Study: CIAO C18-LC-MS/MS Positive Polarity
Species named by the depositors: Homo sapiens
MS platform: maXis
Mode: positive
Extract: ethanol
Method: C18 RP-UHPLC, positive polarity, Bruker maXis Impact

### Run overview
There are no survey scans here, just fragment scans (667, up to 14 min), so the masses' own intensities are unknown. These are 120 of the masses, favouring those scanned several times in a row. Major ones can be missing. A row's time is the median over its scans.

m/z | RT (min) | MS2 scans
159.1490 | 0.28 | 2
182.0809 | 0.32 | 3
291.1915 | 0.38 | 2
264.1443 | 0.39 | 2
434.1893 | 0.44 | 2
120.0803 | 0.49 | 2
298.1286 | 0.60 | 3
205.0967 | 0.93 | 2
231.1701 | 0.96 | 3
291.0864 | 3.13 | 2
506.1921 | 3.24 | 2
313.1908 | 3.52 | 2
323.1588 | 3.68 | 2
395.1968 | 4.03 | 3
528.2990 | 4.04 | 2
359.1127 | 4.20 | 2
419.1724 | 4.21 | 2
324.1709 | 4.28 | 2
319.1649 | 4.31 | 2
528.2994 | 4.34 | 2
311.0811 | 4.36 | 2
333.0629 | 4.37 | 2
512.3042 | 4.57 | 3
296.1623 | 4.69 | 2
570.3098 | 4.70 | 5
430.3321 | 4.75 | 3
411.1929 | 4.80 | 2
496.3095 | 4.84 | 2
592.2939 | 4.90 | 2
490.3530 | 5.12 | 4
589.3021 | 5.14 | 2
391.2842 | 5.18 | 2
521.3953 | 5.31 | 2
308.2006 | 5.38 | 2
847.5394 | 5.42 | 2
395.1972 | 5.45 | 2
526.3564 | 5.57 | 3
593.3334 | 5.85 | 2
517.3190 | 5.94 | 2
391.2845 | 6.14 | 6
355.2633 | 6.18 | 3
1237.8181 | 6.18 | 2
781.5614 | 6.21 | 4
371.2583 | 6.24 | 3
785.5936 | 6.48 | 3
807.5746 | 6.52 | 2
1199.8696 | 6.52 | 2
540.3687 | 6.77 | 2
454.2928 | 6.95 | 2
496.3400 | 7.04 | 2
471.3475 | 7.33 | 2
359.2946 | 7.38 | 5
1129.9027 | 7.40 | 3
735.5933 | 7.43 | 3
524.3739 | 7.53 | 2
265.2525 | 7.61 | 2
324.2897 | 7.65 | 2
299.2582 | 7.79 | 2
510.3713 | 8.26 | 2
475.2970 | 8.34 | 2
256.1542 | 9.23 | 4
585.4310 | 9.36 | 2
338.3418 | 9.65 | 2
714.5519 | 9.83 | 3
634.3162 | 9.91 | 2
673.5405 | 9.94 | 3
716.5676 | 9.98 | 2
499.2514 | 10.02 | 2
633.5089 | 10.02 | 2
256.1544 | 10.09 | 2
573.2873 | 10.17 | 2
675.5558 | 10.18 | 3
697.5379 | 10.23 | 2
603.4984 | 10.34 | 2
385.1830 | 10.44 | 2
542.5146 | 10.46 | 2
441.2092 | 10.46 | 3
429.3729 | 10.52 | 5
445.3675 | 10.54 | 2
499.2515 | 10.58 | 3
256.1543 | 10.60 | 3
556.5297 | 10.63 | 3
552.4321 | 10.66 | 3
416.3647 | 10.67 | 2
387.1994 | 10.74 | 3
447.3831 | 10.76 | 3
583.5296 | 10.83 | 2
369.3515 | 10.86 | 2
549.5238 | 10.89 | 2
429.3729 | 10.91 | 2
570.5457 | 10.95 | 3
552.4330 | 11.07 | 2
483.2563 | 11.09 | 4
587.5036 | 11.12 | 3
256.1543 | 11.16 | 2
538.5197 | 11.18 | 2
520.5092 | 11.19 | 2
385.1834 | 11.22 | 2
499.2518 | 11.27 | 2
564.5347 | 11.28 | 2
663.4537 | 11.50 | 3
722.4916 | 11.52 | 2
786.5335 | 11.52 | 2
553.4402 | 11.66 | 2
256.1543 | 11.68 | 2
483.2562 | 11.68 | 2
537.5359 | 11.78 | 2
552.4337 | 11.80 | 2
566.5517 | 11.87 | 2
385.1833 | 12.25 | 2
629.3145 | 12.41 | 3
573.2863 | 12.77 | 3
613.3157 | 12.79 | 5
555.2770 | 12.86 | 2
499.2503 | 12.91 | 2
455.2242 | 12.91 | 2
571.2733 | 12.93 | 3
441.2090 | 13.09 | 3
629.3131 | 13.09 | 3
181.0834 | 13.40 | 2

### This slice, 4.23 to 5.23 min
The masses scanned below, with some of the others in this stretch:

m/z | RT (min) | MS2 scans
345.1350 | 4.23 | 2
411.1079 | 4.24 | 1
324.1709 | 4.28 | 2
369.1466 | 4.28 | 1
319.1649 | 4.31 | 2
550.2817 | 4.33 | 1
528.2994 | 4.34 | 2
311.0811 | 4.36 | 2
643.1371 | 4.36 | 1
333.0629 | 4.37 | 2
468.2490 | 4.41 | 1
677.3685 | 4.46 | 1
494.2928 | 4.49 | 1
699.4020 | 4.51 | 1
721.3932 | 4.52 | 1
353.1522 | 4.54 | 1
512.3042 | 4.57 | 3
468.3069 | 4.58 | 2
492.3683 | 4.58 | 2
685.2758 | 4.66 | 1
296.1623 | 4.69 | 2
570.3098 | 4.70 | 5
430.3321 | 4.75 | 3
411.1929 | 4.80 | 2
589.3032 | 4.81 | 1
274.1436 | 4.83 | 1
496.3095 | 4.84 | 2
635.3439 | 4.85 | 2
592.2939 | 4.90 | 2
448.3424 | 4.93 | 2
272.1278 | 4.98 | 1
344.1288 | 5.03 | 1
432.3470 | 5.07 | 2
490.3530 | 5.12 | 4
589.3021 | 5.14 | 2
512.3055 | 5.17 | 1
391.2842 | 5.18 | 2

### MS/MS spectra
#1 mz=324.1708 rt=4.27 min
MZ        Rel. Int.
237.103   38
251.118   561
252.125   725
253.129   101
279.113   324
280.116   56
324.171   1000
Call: [M+H]+ of C19H21N3O2; a weak lead is COc1ccc(-c2nc3ccc(C)cn3c2CC(=O)N(C)C)cc1 or something close to it. Estimated probability 0.52. Class: Azoles.
Peak formulas, by exact mass: 324.171 C19H22N3O2+ precursor; 252.125 C16H16N2O+•; 251.118 C16H15N2O+ loss of C3H7NO; 237.103 C15H13N2O+ loss of C4H9NO
Chance of each structure for C19H21N3O2 [M+H]+: COc1ccc(-c2nc3ccc(C)cn3c2CC(=O)N(C)C)cc1, p=0.13; Cc1ccc(-c2[nH]c3cc(=O)c(C)cn3c2CC(=O)N(C)C)cc1, p=0.06; Cc1ccc(-c2nc3c(O)cc(C)cn3c2CC(=O)N(C)C)cc1, p=0.05; not listed, p=0.76

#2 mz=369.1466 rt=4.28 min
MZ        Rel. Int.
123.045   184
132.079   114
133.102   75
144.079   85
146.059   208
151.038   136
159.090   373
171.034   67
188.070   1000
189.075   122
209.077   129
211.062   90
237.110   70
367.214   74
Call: C20H21N2O5+; most likely C20H20N2O5 as [M+H]+. No structure assigned. Estimated probability 0.92.
Peak formulas, by exact mass: 188.070 C11H10NO2+; 151.038 C8H7O3+; 146.059 C9H8NO+; 133.102 C10H13+
Chance of each structure for C20H20N2O5 [M+H]+: O=C(CCc1ccc(O)c(O)c1)NC(Cc1c[nH]c2ccccc12)C(=O)O (in silico), p=0.20; not listed, p=0.80

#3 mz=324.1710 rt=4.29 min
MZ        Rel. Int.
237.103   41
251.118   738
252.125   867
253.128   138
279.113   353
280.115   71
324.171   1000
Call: [M+H]+ of C19H21N3O2; a weak lead is COc1ccc(-c2nc3ccc(C)cn3c2CC(=O)N(C)C)cc1 or something close to it. Estimated probability 0.52.
Peak formulas, by exact mass: 324.171 C19H22N3O2+ precursor; 252.125 C16H16N2O+•; 251.118 C16H15N2O+ loss of C3H7NO; 237.103 C15H13N2O+ loss of C4H9NO
Chance of each structure for C19H21N3O2 [M+H]+: COc1ccc(-c2nc3ccc(C)cn3c2CC(=O)N(C)C)cc1, p=0.13; Cc1ccc(-c2[nH]c3cc(=O)c(C)cn3c2CC(=O)N(C)C)cc1, p=0.06; Cc1ccc(-c2nc3c(O)cc(C)cn3c2CC(=O)N(C)C)cc1, p=0.05; not listed, p=0.76

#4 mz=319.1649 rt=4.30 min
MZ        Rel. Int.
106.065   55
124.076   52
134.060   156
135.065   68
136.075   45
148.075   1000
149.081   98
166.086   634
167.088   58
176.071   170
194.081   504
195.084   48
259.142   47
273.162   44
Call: C17H23N2O4+; most likely C17H22N2O4 as [M+H]+. No structure assigned. Estimated probability 0.87.
Peak formulas, by exact mass: 194.081 C10H12NO3+; 176.071 C10H10NO2+; 166.086 C9H12NO2+; 148.075 C9H10NO+; 136.075 C8H10NO+; 134.060 C8H8NO+; 124.076 C7H10NO+; 106.065 C7H8N+

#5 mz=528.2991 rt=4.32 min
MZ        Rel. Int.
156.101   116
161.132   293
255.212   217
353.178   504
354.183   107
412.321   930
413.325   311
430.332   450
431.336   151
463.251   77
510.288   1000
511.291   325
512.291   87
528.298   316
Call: C27H46NO7S+; most likely C27H45NO7S as [M+H]+. No structure assigned. Estimated probability 0.95.
Peak formulas, by exact mass: 528.298 C27H46NO7S+ precursor; 510.288 C27H44NO6S+ loss of H2O; 463.251 C26H39O5S+; 430.332 C27H44NO3+ loss of H2O4S; 353.178 C19H29O4S+; 161.132 C12H17+; 156.101 C8H14NO2+

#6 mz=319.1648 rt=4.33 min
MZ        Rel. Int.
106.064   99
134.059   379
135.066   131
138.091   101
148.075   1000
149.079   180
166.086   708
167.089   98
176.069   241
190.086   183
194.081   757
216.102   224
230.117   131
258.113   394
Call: C17H23N2O4+; most likely C17H22N2O4 as [M+H]+. No structure assigned. Estimated probability 0.84.
Peak formulas, by exact mass: 230.117 C14H16NO2+ loss of C3H7NO2; 216.102 C13H14NO2+; 194.081 C10H12NO3+; 190.086 C11H12NO2+; 176.069 C10H10NO2+; 166.086 C9H12NO2+; 148.075 C9H10NO+; 138.091 C8H12NO+; 134.059 C8H8NO+; 106.064 C7H8N+

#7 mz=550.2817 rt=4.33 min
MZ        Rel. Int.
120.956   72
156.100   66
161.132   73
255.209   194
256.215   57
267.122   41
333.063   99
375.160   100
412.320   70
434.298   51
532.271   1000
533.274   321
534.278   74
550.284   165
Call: Appears at about the same time as scan 5, and the two masses fit one molecule, C27H45NO7S, as [M+H]+ there and [M+Na]+ here. The ion is then C27H45NNaO7S+.

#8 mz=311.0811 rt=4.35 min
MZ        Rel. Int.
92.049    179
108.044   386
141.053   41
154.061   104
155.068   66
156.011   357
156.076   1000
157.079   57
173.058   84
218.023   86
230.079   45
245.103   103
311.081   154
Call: The ion is C12H15N4O4S+. Estimated probability 1.00.
Peak formulas, by exact mass: 311.081 C12H15N4O4S+ precursor; 245.103 C12H13N4O2+ loss of H2O2S; 218.023 C6H8N3O4S+ loss of C6H7N; 156.076 C6H10N3O2+; 156.011 C6H6NO2S+; 154.061 C6H8N3O2+; 108.044 C6H6NO+; 92.049 C6H6N+

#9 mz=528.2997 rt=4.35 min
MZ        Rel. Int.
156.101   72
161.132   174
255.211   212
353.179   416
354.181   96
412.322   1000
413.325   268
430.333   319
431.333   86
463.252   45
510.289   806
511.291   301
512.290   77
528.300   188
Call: C27H46NO7S+; most likely C27H45NO7S as [M+H]+. No structure assigned. Estimated probability 0.95. Class: Steroids and steroid derivatives.
Peak formulas, by exact mass: 528.300 C27H46NO7S+ precursor; 510.289 C27H44NO6S+ loss of H2O; 463.252 C26H39O5S+; 412.322 C24H46NO2S+; 255.211 C19H27+; 161.132 C12H17+; 156.101 C8H14NO2+

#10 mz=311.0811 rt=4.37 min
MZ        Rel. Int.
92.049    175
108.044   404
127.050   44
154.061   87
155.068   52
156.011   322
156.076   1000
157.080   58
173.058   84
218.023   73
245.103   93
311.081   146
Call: The ion is C12H15N4O4S+. Estimated probability 1.00.
Peak formulas, by exact mass: 311.081 C12H15N4O4S+ precursor; 245.103 C12H13N4O2+ loss of H2O2S; 218.023 C6H8N3O4S+ loss of C6H7N; 156.076 C6H10N3O2+; 156.011 C6H6NO2S+; 154.061 C6H8N3O2+; 127.050 C5H7N2O2+; 108.044 C6H6NO+; 92.049 C6H6N+

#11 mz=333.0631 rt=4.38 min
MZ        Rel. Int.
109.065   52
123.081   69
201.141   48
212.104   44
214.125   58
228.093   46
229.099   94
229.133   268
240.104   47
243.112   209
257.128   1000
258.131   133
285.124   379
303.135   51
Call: The ion is C12H14N4NaO4S+. Another ion of the same compound would help confirm this. Some main peaks are unassigned, so the spectrum may be mixed.

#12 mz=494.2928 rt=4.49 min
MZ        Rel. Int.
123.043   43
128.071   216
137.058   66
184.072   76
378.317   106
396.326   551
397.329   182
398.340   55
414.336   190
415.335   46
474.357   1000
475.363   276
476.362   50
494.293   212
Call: Best ion formula, uncertain: C27H44NO5S+. This scan alone may not settle the call. Some main peaks are unassigned, so the spectrum may be mixed.

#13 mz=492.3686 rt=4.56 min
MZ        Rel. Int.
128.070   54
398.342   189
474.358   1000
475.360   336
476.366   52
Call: C29H50NO5+; most likely C29H49NO5 as [M+H]+. No structure assigned. Estimated probability 0.90. Class: Steroids and steroid derivatives.
Peak formulas, by exact mass: 474.358 C29H48NO4+ loss of H2O; 398.342 C27H44NO+ loss of C2H6O4; 128.070 C6H10NO2+

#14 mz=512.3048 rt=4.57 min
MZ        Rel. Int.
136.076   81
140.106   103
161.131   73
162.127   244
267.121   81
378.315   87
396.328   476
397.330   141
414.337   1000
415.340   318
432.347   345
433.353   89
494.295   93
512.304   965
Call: Best ion formula, uncertain: C27H46NO6S+. Estimated probability 0.69.
Peak formulas, by exact mass: 432.347 C27H46NO3+ loss of SO3; 414.337 C27H44NO2+ loss of H2O4S; 396.328 C24H46NOS+; 267.121 C14H19O5+; 162.127 C11H16N+; 161.131 C12H17+; 140.106 C8H14NO+; 136.076 C8H10NO+

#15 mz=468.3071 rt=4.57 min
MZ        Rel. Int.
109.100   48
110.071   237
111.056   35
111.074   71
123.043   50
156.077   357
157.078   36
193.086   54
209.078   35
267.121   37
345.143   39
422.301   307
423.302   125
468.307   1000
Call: Best ion formula, uncertain: C24H42N3O6+. Estimated probability 0.55.
Peak formulas, by exact mass: 468.307 C24H42N3O6+ precursor; 422.301 C23H40N3O4+ loss of CH2O2; 267.121 C12H17N3O4+•; 193.086 C11H13O3+; 156.077 C6H10N3O2+; 110.071 C5H8N3+; 109.100 C8H13+

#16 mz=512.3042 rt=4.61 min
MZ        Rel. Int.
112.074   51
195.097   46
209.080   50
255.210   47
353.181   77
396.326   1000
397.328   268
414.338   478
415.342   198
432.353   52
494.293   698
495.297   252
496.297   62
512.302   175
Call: Best ion formula, uncertain: C27H46NO6S+. Another ion of the same compound would help confirm this.

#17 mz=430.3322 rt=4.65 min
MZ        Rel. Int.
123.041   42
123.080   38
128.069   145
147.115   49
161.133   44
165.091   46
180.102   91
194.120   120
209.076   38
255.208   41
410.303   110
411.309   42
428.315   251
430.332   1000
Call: Best ion formula, uncertain: C27H44NO3+.

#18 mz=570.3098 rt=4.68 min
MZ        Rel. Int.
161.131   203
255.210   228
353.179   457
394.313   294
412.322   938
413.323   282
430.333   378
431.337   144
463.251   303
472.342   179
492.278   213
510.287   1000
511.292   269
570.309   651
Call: C29H48NO8S+; most likely C29H47NO8S as [M+H]+. No structure assigned. Estimated probability 0.92. Class: Steroids and steroid derivatives.
Peak formulas, by exact mass: 570.309 C29H48NO8S+ precursor; 510.287 C27H44NO6S+ loss of C2H4O2; 492.278 C27H42NO5S+ loss of C2H6O3; 472.342 C29H46NO4+ loss of H2O4S; 463.251 C26H39O5S+; 394.313 C24H44NOS+; 255.210 C19H27+; 161.131 C12H17+

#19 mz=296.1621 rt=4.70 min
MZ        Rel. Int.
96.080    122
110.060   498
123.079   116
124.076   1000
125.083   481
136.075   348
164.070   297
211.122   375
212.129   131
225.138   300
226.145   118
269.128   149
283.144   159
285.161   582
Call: Small ions: 136.075 C8H10NO+, 110.060 C6H8NO+. Possible markers: 136.075 (tyrosine immonium).

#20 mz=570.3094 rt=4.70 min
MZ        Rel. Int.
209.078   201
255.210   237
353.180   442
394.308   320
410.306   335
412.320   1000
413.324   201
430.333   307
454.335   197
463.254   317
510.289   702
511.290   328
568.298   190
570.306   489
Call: C29H48NO8S+; most likely C29H47NO8S as [M+H]+. No structure assigned. Estimated probability 0.77.
Peak formulas, by exact mass: 570.306 C29H48NO8S+ precursor; 510.289 C27H44NO6S+ loss of C2H4O2; 463.254 C25H37NO7+•; 454.335 C26H48NO3S+; 412.320 C27H42NO2+; 410.306 C27H40NO2+; 394.308 C27H40NO+; 255.210 C19H27+

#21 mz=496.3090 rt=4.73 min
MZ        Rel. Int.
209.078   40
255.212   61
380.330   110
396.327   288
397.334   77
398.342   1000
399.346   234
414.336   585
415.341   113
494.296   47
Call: C27H46NO5S+; most likely C27H45NO5S as [M+H]+. No structure assigned. Estimated probability 0.76.
Peak formulas, by exact mass: 414.336 C27H44NO2+ loss of H2O3S; 398.342 C27H44NO+ loss of H2O4S; 396.327 C24H46NOS+ loss of C3O4
Chance of each structure for C27H45NO5S [M+H]+: CC(C)CCCC(C)C1CCC2C3CC(=NO)C4=CC(OS(=O)(=O)O)CCC4(C)C3CCC12C, p=0.34; not listed, p=0.66

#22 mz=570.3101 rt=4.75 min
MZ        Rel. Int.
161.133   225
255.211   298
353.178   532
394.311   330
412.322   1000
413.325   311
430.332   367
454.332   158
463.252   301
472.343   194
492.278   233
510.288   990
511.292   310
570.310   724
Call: C29H48NO8S+; most likely C29H47NO8S as [M+H]+. No structure assigned. Estimated probability 0.93.
Peak formulas, by exact mass: 570.310 C29H48NO8S+ precursor; 510.288 C27H44NO6S+ loss of C2H4O2; 492.278 C27H42NO5S+ loss of C2H6O3; 394.311 C24H44NOS+; 353.178 C19H29O4S+; 255.211 C19H27+; 161.133 C12H17+

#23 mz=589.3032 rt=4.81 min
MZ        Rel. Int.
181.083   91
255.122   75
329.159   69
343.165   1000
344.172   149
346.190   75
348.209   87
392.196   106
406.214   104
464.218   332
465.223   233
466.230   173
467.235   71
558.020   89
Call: C33H41N4O6+; most likely C33H40N4O6 as [M+H]+. No structure assigned. Estimated probability 0.89. Class: Tetrapyrroles and derivatives.
Peak formulas, by exact mass: 465.223 C26H31N3O5+•; 392.196 C23H26N3O3+; 346.190 C22H24N3O+; 344.172 C19H24N2O4+•; 343.165 C19H23N2O4+; 329.159 C17H21N4O3+; 255.122 C13H19O5+
Chance of each structure for C33H40N4O6 [M+H]+: C=CC1=C(C)C(CC2=NC(=Cc3[nH]c(CC4NC(=O)C(C)=C4CC)c(C)c3CCC(=O)O)C(CCC(=O)O)=C2C)NC1=O, p=0.50; not listed, p=0.50

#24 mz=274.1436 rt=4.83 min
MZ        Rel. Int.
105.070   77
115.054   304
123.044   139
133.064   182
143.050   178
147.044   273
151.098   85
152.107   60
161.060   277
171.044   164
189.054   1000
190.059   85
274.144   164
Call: The ion is C16H20NO3+. Estimated probability 1.00.
Peak formulas, by exact mass: 274.144 C16H20NO3+ precursor; 189.054 C11H9O3+ loss of C5H11N; 171.044 C11H7O2+; 161.060 C10H9O2+; 152.107 C9H14NO+; 147.044 C9H7O2+; 133.064 C9H9O+; 115.054 C9H7+; 105.070 C8H9+

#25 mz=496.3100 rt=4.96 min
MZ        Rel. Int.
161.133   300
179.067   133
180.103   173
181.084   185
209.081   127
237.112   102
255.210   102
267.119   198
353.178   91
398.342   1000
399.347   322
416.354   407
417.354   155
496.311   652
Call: No annotation.

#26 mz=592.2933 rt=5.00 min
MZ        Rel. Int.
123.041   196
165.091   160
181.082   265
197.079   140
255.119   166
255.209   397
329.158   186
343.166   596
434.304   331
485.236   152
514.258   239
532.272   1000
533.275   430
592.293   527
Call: C29H47NNaO8S+; most likely C29H47NO8S as [M+Na]+. No structure assigned. This scan alone may not settle the call. Estimated probability 0.70.
Peak formulas, by exact mass: 592.293 C29H47NNaO8S+ precursor; 532.272 C29H42NO6S+; 514.258 C27H41NNaO5S+ loss of C2H6O3; 485.236 C28H37O5S+; 329.158 C16H25O7+; 255.209 C19H27+; 165.091 C10H13O2+

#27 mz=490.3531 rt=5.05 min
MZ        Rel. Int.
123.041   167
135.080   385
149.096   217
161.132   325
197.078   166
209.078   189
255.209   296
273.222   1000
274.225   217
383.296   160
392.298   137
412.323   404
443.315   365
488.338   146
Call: The ion is C29H48NO5+. This scan alone may not settle the call.

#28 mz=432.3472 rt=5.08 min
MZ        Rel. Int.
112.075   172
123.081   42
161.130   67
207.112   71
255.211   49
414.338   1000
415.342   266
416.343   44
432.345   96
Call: The ion is C27H46NO3+.

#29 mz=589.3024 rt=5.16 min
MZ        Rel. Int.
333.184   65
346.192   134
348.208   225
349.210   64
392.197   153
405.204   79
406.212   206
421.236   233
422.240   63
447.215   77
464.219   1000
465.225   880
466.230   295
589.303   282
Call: C33H41N4O6+; most likely C33H40N4O6 as [M+H]+. No structure assigned. Estimated probability 0.87. Class: Tetrapyrroles and derivatives.
Peak formulas, by exact mass: 589.303 C33H41N4O6+ precursor; 447.215 C28H31O5+; 406.212 C24H28N3O3+; 405.204 C26H29O4+; 348.208 C24H28O2+•; 333.184 C23H25O2+
Chance of each structure for C33H40N4O6 [M+H]+: CC=C1C(=CC2=NC(=Cc3[nH]c(CC4NC(=O)C(CC)=C4C)c(C)c3CCC(=O)O)C(CCC(=O)O)=C2C)NC(=O)C1C (in silico), p=0.13; not listed, p=0.87

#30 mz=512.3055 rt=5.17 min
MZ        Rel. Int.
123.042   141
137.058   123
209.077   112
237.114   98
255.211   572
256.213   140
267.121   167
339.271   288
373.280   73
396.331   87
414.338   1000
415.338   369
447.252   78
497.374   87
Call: Unassigned.

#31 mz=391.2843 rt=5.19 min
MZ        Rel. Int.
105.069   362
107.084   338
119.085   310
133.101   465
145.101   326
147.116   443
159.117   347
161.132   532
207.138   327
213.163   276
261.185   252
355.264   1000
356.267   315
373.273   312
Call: C24H39O4+; most likely C24H38O4 as [M+H]+. No structure assigned. Estimated probability 0.77.
Peak formulas, by exact mass: 373.273 C24H37O3+ loss of H2O; 261.185 C17H25O2+; 213.163 C16H21+; 207.138 C13H19O2+; 161.132 C12H17+; 147.116 C11H15+; 145.101 C11H13+; 133.101 C10H13+; 119.085 C9H11+; 107.084 C8H11+; 105.069 C8H9+
Chance of each structure: CC(CCC(=O)O)C1CCC2C3CC(=O)C4CC(O)CCC4(C)C3CCC12C as [M+H]+, p=0.16; 3beta,7beta-Dihydroxychol-5-en-24-oic Acid, CC(CCC(=O)O)C1CCC2C3C(O)C=C4CC(O)CCC4(C)C3CCC12C as [M+H]+, p=0.06; Muricholic acid, CC(CCC(=O)O)C1CCC2C3C(O)C(O)C4CC(O)CCC4(C)C3CCC12C as [M+H-H2O]+, p=0.04; 12alpha-hydroxy-3-oxo-5beta-cholan-24-oate, CC(CCC(=O)O)C1CCC2C3CCC4CC(=O)CCC4(C)C3CC(O)C12C as [M+H]+, p=0.04; not listed, p=0.70

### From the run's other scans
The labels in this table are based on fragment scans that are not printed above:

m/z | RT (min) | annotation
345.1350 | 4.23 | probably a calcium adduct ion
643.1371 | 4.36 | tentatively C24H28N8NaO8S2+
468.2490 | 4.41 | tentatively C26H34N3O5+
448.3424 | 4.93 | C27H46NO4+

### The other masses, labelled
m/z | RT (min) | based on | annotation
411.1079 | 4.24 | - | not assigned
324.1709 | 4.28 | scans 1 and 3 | tentatively COc1ccc(-c2nc3ccc(C)cn3c2CC(=O)N(C)C)cc1 or an isomer, C19H21N3O2 [M+H]+
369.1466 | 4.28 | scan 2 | probably C20H20N2O5 [M+H]+
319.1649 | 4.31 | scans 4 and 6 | probably C17H22N2O4 [M+H]+
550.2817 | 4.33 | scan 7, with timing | probably [M+Na]+ of the molecule that gives 528.2994 (C27H45NO7S)
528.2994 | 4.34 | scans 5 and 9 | probably C27H45NO7S [M+H]+
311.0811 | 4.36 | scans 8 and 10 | C12H15N4O4S+
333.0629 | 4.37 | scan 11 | probably C12H14N4NaO4S+ (the spectrum may be mixed)
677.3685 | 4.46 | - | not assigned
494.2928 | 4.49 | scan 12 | tentatively C27H44NO5S+ (the spectrum may be mixed)
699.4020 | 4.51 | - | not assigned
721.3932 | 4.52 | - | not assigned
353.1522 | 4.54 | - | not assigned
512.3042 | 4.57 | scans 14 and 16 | tentatively C27H46NO6S+
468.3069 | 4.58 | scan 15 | tentatively C24H42N3O6+
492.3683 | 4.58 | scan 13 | probably C29H49NO5 [M+H]+
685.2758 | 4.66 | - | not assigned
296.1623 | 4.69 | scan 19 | not assigned
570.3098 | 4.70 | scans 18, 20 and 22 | probably C29H47NO8S [M+H]+
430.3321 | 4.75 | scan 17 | tentatively C27H44NO3+
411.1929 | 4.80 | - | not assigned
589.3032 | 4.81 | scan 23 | probably C33H40N4O6 [M+H]+
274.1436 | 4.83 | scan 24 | C16H20NO3+
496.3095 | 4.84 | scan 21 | probably C27H45NO5S [M+H]+
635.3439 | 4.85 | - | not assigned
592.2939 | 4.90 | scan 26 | probably C29H47NO8S [M+Na]+
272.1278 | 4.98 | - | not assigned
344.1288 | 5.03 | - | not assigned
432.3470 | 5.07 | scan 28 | probably C27H46NO3+
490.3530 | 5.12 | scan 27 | probably C29H48NO5+
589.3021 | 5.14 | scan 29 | probably C33H40N4O6 [M+H]+
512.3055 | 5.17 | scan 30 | not assigned
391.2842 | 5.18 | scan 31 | probably C24H38O4 [M+H]+

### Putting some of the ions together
- At 4.34 min, 2 masses probably come from one molecule, C27H45NO7S: 528.2994 [M+H]+ and 550.2817 [M+Na]+.